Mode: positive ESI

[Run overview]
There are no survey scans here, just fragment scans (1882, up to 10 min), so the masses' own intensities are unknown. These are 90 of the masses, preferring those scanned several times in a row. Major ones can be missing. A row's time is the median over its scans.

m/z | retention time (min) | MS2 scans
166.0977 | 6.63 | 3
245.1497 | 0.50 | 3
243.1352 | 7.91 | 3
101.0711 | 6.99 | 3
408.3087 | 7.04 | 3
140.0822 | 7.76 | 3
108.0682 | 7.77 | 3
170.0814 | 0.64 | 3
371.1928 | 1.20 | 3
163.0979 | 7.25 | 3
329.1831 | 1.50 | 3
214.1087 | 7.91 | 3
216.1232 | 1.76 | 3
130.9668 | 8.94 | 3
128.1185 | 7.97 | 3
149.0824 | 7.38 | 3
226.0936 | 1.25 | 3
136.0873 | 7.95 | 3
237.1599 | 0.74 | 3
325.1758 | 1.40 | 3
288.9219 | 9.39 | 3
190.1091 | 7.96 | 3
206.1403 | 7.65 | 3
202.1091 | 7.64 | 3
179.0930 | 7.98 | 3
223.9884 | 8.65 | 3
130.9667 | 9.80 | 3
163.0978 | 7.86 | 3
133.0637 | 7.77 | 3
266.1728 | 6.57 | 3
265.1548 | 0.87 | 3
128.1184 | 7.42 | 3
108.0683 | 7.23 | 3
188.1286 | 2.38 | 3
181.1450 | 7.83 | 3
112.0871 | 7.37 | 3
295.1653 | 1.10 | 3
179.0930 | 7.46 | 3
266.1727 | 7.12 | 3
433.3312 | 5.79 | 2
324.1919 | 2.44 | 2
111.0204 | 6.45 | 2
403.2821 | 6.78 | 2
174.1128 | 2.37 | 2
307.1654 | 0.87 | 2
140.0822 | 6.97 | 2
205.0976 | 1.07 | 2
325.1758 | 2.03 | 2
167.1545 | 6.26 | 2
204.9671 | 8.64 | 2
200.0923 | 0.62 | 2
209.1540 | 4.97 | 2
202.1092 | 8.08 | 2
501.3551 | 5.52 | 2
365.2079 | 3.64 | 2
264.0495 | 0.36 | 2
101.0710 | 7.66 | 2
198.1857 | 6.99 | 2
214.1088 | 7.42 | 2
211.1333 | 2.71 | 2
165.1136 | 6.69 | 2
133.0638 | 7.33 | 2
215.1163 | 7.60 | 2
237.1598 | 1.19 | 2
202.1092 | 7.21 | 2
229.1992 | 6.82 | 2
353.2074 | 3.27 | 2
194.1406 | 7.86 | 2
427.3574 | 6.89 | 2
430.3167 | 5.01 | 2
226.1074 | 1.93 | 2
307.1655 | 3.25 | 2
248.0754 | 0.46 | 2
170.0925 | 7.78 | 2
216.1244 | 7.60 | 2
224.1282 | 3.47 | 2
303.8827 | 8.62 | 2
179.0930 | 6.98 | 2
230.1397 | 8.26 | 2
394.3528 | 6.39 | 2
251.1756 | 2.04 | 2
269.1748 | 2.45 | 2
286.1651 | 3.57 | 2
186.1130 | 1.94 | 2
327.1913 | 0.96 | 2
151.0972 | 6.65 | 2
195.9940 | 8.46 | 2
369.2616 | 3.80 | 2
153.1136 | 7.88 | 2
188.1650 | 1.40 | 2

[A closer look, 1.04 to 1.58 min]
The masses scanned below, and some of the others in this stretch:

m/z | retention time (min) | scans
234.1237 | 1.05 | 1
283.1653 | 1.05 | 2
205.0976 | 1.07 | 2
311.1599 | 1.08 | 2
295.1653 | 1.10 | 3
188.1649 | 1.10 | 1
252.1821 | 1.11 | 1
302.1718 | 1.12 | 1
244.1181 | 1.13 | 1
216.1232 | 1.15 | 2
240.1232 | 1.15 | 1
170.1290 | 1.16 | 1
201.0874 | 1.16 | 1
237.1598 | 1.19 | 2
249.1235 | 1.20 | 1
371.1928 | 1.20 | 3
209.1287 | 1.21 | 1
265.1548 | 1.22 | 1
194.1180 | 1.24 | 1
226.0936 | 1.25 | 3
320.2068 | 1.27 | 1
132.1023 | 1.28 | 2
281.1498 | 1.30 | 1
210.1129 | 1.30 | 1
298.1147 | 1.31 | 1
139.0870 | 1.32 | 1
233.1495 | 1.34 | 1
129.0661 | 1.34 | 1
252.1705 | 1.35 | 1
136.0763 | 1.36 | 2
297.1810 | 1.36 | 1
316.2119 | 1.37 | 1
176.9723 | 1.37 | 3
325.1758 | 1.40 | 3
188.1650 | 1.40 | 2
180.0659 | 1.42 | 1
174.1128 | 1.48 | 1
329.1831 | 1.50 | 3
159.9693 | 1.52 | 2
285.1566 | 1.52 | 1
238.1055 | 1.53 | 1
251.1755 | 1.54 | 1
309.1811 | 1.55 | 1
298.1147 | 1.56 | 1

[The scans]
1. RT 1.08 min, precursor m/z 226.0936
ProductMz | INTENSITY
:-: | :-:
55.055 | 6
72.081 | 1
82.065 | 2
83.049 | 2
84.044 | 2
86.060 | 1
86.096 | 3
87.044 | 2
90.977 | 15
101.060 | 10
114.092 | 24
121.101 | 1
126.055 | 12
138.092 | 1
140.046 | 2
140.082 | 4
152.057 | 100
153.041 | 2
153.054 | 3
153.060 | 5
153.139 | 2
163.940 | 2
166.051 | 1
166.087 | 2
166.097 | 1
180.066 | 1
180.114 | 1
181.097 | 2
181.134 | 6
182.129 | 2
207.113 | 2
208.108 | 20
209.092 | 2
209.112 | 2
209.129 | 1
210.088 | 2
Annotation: [M+H]+ of C8H11N5O3; best candidate, uncertain: Acyclovir, Nc1nc(O)c2ncn(COCCO)c2n1. Class: Imidazopyrimidines.
Assigned peaks:
- 152.057 = C5H6N5O+ loss of C3H6O2
- 140.082 = C6H10N3O+ loss of C2H2N2O2
- 126.055 = C6H8NO2+ loss of C2H4N4O
- 114.092 = C6H12NO+ loss of C2N4O2
- 101.060 = C5H9O2+ loss of C3H3N5O
- 55.055 = C4H7+ loss of C4H5N5O3
Structure candidates for C8H11N5O3 [M+H]+, most likely first:
- Acyclovir, Nc1nc(O)c2ncn(COCCO)c2n1: 66%
- 2-amino-7-(2-hydroxyethoxymethyl)-1H-purin-6-one, Nc1nc2ncn(COCCO)c2c(=O)[nH]1: 10%
- 2-amino-1-(2-hydroxyethoxymethyl)-7H-purin-6-one, Nc1nc2nc[nH]c2c(=O)n1COCCO: 3%
- something else: 21%

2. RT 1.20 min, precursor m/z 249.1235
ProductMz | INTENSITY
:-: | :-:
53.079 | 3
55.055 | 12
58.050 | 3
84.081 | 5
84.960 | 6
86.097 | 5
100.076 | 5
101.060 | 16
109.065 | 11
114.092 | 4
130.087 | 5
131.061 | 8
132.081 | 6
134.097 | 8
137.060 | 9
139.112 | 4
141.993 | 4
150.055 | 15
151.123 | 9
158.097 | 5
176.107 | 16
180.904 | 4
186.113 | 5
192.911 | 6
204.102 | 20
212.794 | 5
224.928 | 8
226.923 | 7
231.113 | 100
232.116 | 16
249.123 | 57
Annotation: The ion is C13H17N2O3+.
Assigned peaks:
- 249.123 = precursor
- 231.113 = C13H15N2O2+ loss of H2O
- 204.102 = C12H14NO2+ loss of CH3NO
- 176.107 = C11H14NO+ loss of C2H3NO2
- 158.097 = C11H12N+ loss of C2H5NO3
- 151.123 = C9H15N2+ loss of C4H2O3
- 150.055 = C8H8NO2+ loss of C5H9NO
- 139.112 = C9H15O+ loss of C4H2N2O2
- 137.060 = C8H9O2+ loss of C5H8N2O
- 134.097 = C9H12N+ loss of C4H5NO3
- 132.081 = C9H10N+ loss of C4H7NO3
- 131.061 = C8H7N2+ loss of C5H10O3
- 130.087 = C6H12NO2+ loss of C7H5NO
- 109.065 = C7H9O+ loss of C6H8N2O2
- 101.060 = C5H9O2+ loss of C8H8N2O
- 100.076 = C5H10NO+ loss of C8H7NO2
- 86.097 = C5H12N+ loss of C8H5NO3
- 84.081 = C5H10N+ loss of C8H7NO3
- 55.055 = C4H7+ loss of C9H10N2O3

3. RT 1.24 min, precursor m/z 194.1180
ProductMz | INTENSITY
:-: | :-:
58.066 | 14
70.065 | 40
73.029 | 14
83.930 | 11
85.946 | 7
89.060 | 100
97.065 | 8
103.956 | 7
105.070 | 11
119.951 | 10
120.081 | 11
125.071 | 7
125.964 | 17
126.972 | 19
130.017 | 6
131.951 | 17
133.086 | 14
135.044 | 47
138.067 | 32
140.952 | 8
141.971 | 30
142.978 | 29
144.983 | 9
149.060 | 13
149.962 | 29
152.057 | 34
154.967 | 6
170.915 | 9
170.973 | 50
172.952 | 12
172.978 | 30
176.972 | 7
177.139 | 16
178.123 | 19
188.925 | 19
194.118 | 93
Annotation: Ion formula probably C11H16NO2+. This scan alone may not settle the call.

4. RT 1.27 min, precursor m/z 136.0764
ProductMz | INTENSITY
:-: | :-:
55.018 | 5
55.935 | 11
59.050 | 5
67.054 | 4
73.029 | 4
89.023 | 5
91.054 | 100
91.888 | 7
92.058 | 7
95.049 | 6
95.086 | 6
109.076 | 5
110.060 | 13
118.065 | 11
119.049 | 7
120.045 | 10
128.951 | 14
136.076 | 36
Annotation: The ion is C8H10NO+.
Assigned peaks:
- 136.076 = precursor
- 120.045 = C7H6NO+ loss of CH4
- 119.049 = C8H7O+ loss of NH3
- 118.065 = C8H8N+ loss of H2O
- 110.060 = C6H8NO+ loss of C2H2
- 95.049 = C6H7O+ loss of C2H3N
- 91.054 = C7H7+ loss of CH3NO
- 59.050 = C3H7O+ loss of C5H3N
- 55.018 = C3H3O+ loss of C5H7N

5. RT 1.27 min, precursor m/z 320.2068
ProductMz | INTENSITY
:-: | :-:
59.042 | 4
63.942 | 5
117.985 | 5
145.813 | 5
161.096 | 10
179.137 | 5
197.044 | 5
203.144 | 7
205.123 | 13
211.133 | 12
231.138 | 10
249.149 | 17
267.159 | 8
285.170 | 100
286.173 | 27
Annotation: Likely formula C15H26O6 ([M+NH4]+, ion C15H30NO6+).
Assigned peaks:
- 285.170 = C15H25O5+ loss of H2O + NH3
- 267.159 = C15H23O4+ loss of 2 H2O + NH3
- 249.149 = C15H21O3+
- 231.138 = C15H19O2+
- 211.133 = C12H19O3+
- 205.123 = C13H17O2+
- 203.144 = C14H19O+
- 161.096 = C11H13O+

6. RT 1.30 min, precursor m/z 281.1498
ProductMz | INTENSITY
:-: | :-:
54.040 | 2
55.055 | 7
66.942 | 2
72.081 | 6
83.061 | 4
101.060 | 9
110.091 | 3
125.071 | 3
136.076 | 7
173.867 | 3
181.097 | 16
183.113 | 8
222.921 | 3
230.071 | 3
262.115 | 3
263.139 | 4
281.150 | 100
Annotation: Ion formula probably C14H21N2O4+.
Assigned peaks:
- 281.150 = precursor
- 263.139 = C14H19N2O3+ loss of H2O
- 183.113 = C9H15N2O2+ loss of C5H6O2
- 181.097 = C9H13N2O2+ loss of C5H8O2
- 136.076 = C8H10NO+ loss of C6H11NO3
- 125.071 = C6H9N2O+ loss of C8H12O3
- 101.060 = C5H9O2+ loss of C9H12N2O2
- 83.061 = C4H7N2+ loss of C10H14O4
- 72.081 = C4H10N+
- 55.055 = C4H7+

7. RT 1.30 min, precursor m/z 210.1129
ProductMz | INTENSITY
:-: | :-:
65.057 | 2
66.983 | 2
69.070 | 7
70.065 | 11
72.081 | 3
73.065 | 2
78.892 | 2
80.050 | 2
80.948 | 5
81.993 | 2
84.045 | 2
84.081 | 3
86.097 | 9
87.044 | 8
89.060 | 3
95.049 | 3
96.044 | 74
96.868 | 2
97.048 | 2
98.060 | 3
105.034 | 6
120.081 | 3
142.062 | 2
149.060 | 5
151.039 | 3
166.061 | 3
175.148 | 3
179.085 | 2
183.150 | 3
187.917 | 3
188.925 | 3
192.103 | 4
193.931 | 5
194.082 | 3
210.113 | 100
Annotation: The ion is C11H16NO3+.
Assigned peaks:
- 210.113 = precursor
- 192.103 = C11H14NO2+ loss of H2O
- 151.039 = C8H7O3+ loss of C3H9N
- 149.060 = C9H9O2+ loss of C2H7NO
- 105.034 = C7H5O+ loss of C4H11NO2
- 98.060 = C5H8NO+ loss of C6H8O2
- 96.044 = C5H6NO+ loss of C6H10O2
- 95.049 = C6H7O+ loss of C5H9NO2
- 87.044 = C4H7O2+ loss of C7H9NO
- 86.097 = C5H12N+ loss of C6H4O3
- 84.081 = C5H10N+ loss of C6H6O3
- 70.065 = C4H8N+ loss of C7H8O3
- 69.070 = C5H9+ loss of C6H7NO3

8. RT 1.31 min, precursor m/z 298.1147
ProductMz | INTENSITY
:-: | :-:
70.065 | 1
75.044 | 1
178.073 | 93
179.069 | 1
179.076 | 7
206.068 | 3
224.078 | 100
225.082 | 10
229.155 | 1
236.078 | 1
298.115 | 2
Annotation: Ion formula probably C11H16N5O5+.
Assigned peaks:
- 298.115 = precursor
- 224.078 = C8H10N5O3+ loss of C3H6O2
- 178.073 = C7H8N5O+ loss of C4H8O4

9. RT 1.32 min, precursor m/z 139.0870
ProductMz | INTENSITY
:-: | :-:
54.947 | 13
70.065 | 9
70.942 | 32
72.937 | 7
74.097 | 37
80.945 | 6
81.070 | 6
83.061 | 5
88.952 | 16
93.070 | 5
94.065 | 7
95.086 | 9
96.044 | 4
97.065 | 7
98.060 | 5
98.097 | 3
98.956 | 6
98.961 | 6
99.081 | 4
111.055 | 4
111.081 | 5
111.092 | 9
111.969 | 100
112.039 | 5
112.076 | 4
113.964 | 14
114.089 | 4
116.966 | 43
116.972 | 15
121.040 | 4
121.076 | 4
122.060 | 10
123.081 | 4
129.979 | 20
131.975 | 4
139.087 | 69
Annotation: Ion formula probably C7H11N2O+. This spectrum alone may not be enough to confirm it. Some main peaks are unassigned, so the spectrum may be mixed.

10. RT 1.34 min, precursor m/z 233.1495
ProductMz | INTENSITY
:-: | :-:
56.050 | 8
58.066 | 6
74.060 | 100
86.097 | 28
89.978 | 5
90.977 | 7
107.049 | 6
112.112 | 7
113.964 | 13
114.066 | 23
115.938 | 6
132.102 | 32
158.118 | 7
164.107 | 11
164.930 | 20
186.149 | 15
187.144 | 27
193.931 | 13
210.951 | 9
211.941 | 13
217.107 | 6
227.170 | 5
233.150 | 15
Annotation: Likely formula C10H20N2O4 ([M+H]+, ion C10H21N2O4+). Class: Carboxylic acids and derivatives.
Assigned peaks:
- 233.150 = precursor
- 187.144 = C9H19N2O2+ loss of CH2O2
- 158.118 = C8H16NO2+ loss of C2H5NO2
- 132.102 = C6H14NO2+ loss of C4H7NO2
- 112.112 = C7H14N+ loss of C3H7NO4
- 107.049 = C7H7O+
- 86.097 = C5H12N+ loss of C5H9NO4
- 74.060 = C3H8NO+ loss of C7H13NO3
- 58.066 = C3H8N+ loss of C7H13NO4
- 56.050 = C3H6N+ loss of C7H15NO4
Structure candidates for C10H20N2O4 [M+H]+, most likely first:
- Threonylleucine, CC(C)CC(NC(=O)C(N)C(C)O)C(=O)O: 14%
- 2-[(3-amino-2-hydroxybutanoyl)amino]-4-methylpentanoic acid, CC(C)CC(NC(=O)C(O)C(C)N)C(=O)O: 5%
- CCC(C)C(NC(=O)CNCCO)C(=O)O (in silico): 4%
- something else: 77%

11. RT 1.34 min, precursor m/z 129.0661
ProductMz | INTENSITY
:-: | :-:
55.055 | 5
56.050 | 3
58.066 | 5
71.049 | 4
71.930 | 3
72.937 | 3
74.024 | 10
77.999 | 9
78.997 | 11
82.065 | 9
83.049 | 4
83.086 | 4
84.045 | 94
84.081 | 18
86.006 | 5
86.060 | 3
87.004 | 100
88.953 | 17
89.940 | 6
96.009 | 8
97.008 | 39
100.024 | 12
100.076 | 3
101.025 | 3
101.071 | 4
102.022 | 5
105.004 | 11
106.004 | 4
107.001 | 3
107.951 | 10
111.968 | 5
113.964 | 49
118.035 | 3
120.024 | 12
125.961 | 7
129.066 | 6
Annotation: The ion is C5H9N2O2+. Some main peaks are unassigned, so the spectrum may be mixed.

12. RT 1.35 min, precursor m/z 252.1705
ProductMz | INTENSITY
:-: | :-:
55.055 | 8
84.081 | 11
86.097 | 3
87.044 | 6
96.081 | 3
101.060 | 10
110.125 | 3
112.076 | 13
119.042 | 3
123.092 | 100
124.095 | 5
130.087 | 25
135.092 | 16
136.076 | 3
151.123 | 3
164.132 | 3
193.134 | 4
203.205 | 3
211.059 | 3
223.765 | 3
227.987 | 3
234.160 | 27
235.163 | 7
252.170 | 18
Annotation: The ion is C13H22N3O2+.
Assigned peaks:
- 252.170 = precursor
- 234.160 = C13H20N3O+ loss of H2O
- 193.134 = C11H17N2O+ loss of C2H5NO
- 135.092 = C8H11N2+ loss of C5H11NO2
- 130.087 = C6H12NO2+ loss of C7H10N2
- 123.092 = C7H11N2+ loss of C6H11NO2
- 112.076 = C6H10NO+ loss of C7H12N2O
- 101.060 = C5H9O2+ loss of C8H13N3
- 87.044 = C4H7O2+ loss of C9H15N3
- 84.081 = C5H10N+ loss of C8H12N2O2
- 55.055 = C4H7+ loss of C9H15N3O2

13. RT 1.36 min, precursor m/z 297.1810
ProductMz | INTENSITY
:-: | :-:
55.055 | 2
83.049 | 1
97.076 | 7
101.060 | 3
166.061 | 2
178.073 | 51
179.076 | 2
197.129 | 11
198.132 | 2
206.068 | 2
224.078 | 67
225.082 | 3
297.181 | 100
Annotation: Ion formula probably C15H25N2O4+. This scan alone may not settle the call.

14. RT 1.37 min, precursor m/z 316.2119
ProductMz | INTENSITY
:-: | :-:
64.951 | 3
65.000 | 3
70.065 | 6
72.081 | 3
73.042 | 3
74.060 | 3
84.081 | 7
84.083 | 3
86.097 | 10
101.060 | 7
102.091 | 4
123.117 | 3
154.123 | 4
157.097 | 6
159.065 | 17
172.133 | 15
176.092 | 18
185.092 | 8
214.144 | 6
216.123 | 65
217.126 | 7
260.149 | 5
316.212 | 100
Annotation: [M+H]+ of C16H29NO5; best candidate, uncertain: COC(=O)CCC(=O)OCCN1C(C)(C)CC(O)CC1(C)C.
Assigned peaks:
- 316.212 = precursor
- 260.149 = C12H22NO5+ loss of C4H8
- 216.123 = C10H18NO4+ loss of C6H12O
- 214.144 = C11H20NO3+ loss of C5H10O2
- 176.092 = C7H14NO4+ loss of C9H16O
- 172.133 = C9H18NO2+ loss of C7H12O3
- 159.065 = C7H11O4+ loss of C9H19NO
- 154.123 = C9H16NO+ loss of C7H14O4
- 123.117 = C9H15+ loss of C7H15NO5
- 102.091 = C5H12NO+
- 101.060 = C5H9O2+
- 86.097 = C5H12N+
- 84.081 = C5H10N+
- 74.060 = C3H8NO+
- 72.081 = C4H10N+
- 70.065 = C4H8N+
Structure candidates for C16H29NO5 [M+H]+, most likely first:
- COC(=O)CCC(=O)OCCN1C(C)(C)CC(O)CC1(C)C: 55%
- C=C(CC(=O)OC)OOCCN1C(C)(C)CC(O)CC1(C)C: 4%
- something else: 41%

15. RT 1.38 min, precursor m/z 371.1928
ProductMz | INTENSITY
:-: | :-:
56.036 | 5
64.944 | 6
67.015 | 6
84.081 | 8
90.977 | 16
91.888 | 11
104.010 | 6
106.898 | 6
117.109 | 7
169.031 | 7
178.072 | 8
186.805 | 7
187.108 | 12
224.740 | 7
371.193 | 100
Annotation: Ion formula probably C16H27N4O6+. This ion alone may not settle the call.

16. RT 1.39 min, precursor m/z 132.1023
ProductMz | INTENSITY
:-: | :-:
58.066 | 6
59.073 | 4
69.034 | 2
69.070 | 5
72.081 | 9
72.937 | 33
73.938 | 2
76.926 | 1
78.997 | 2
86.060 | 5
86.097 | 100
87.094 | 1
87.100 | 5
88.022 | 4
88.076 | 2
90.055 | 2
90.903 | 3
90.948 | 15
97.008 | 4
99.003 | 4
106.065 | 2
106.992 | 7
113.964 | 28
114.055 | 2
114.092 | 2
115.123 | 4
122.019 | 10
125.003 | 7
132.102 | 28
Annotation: Likely formula C6H13NO2 ([M+H]+, ion C6H14NO2+). Class: Carboxylic acids and derivatives.
Assigned peaks:
- 132.102 = precursor
- 86.097 = C5H12N+ loss of CH2O2
- 86.060 = C4H8NO+ loss of C2H6O
- 72.081 = C4H10N+ loss of C2H4O2
- 69.070 = C5H9+ loss of CH5NO2
- 58.066 = C3H8N+ loss of C3H6O2
Structure candidates for C6H13NO2 [M+H]+, most likely first:
- Leucine, CC(C)CC(N)C(=O)O: 14%
- Isoleucine, CCC(C)C(N)C(=O)O: 12%
- Norleucine, CCCCC(N)C(=O)O: 5%
- something else: 69%

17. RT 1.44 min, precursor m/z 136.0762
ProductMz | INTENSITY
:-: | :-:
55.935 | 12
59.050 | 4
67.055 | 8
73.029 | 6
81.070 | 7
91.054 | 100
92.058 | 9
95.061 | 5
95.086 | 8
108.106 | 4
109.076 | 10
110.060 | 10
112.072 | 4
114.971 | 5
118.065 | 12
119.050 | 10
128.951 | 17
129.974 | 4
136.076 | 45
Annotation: The ion is C8H10NO+.
Assigned peaks:
- 136.076 = precursor
- 119.050 = C8H7O+ loss of NH3
- 118.065 = C8H8N+ loss of H2O
- 110.060 = C6H8NO+ loss of C2H2
- 91.054 = C7H7+ loss of CH3NO
- 81.070 = C6H9+ loss of C2HNO
- 67.055 = C5H7+ loss of C3H3NO
- 59.050 = C3H7O+ loss of C5H3N

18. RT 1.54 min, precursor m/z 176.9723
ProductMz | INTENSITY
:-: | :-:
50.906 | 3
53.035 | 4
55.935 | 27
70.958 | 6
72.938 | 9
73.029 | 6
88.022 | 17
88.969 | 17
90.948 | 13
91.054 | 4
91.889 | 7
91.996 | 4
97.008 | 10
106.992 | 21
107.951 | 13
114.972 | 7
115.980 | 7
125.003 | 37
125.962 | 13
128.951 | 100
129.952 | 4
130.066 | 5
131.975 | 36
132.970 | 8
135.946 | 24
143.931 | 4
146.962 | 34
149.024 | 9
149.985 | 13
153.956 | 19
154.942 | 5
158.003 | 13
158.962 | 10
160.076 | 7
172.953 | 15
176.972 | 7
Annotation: Likely inorganic or metal-containing ion.

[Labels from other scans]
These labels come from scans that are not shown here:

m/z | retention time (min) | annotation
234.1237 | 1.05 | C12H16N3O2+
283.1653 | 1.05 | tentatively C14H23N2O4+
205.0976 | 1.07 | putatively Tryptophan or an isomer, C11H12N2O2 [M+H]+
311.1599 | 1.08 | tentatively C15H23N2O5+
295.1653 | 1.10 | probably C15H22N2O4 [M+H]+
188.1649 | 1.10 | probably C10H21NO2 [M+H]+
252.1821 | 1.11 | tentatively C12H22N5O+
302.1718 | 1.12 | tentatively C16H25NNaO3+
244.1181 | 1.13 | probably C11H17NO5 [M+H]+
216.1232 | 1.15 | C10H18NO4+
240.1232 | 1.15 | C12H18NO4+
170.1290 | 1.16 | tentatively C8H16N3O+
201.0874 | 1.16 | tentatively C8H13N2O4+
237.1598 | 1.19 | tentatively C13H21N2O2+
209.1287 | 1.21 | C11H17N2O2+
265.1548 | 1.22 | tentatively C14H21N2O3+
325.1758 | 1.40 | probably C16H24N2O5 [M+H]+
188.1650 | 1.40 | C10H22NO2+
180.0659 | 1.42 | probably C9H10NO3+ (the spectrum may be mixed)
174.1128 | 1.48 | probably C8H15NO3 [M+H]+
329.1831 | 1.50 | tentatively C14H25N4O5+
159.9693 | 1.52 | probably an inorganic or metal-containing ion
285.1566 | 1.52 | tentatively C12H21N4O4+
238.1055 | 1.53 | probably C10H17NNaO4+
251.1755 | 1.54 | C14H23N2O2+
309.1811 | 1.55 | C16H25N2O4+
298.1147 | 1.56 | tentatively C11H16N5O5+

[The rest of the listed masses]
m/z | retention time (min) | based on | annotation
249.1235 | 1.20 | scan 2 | C13H17N2O3+
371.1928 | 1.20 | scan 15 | tentatively C16H27N4O6+
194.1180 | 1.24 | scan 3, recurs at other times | tentatively C11H16NO2+ (perhaps background, or a peak's tail)
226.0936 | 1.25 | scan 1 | tentatively Acyclovir, C8H11N5O3 [M+H]+
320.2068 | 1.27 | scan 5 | probably C15H26O6 [M+NH4]+
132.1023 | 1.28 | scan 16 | probably C6H13NO2 [M+H]+
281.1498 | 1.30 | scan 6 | tentatively C14H21N2O4+
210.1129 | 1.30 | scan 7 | C11H16NO3+
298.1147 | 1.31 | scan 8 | tentatively C11H16N5O5+
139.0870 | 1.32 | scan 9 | tentatively C7H11N2O+ (the spectrum may be mixed)
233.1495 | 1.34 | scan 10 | probably C10H20N2O4 [M+H]+
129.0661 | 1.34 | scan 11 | probably C5H9N2O2+ (the spectrum may be mixed)
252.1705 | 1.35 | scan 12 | C13H22N3O2+
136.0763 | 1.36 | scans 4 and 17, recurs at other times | C8H10NO+ (perhaps background, or a peak's tail)
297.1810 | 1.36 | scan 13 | tentatively C15H25N2O4+
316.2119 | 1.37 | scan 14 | tentatively COC(=O)CCC(=O)OCCN1C(C)(C)CC(O)CC1(C)C, C16H29NO5 [M+H]+, usually a lab contaminant
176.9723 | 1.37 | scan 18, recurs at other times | probably an inorganic or metal-containing ion (perhaps background, or a peak's tail)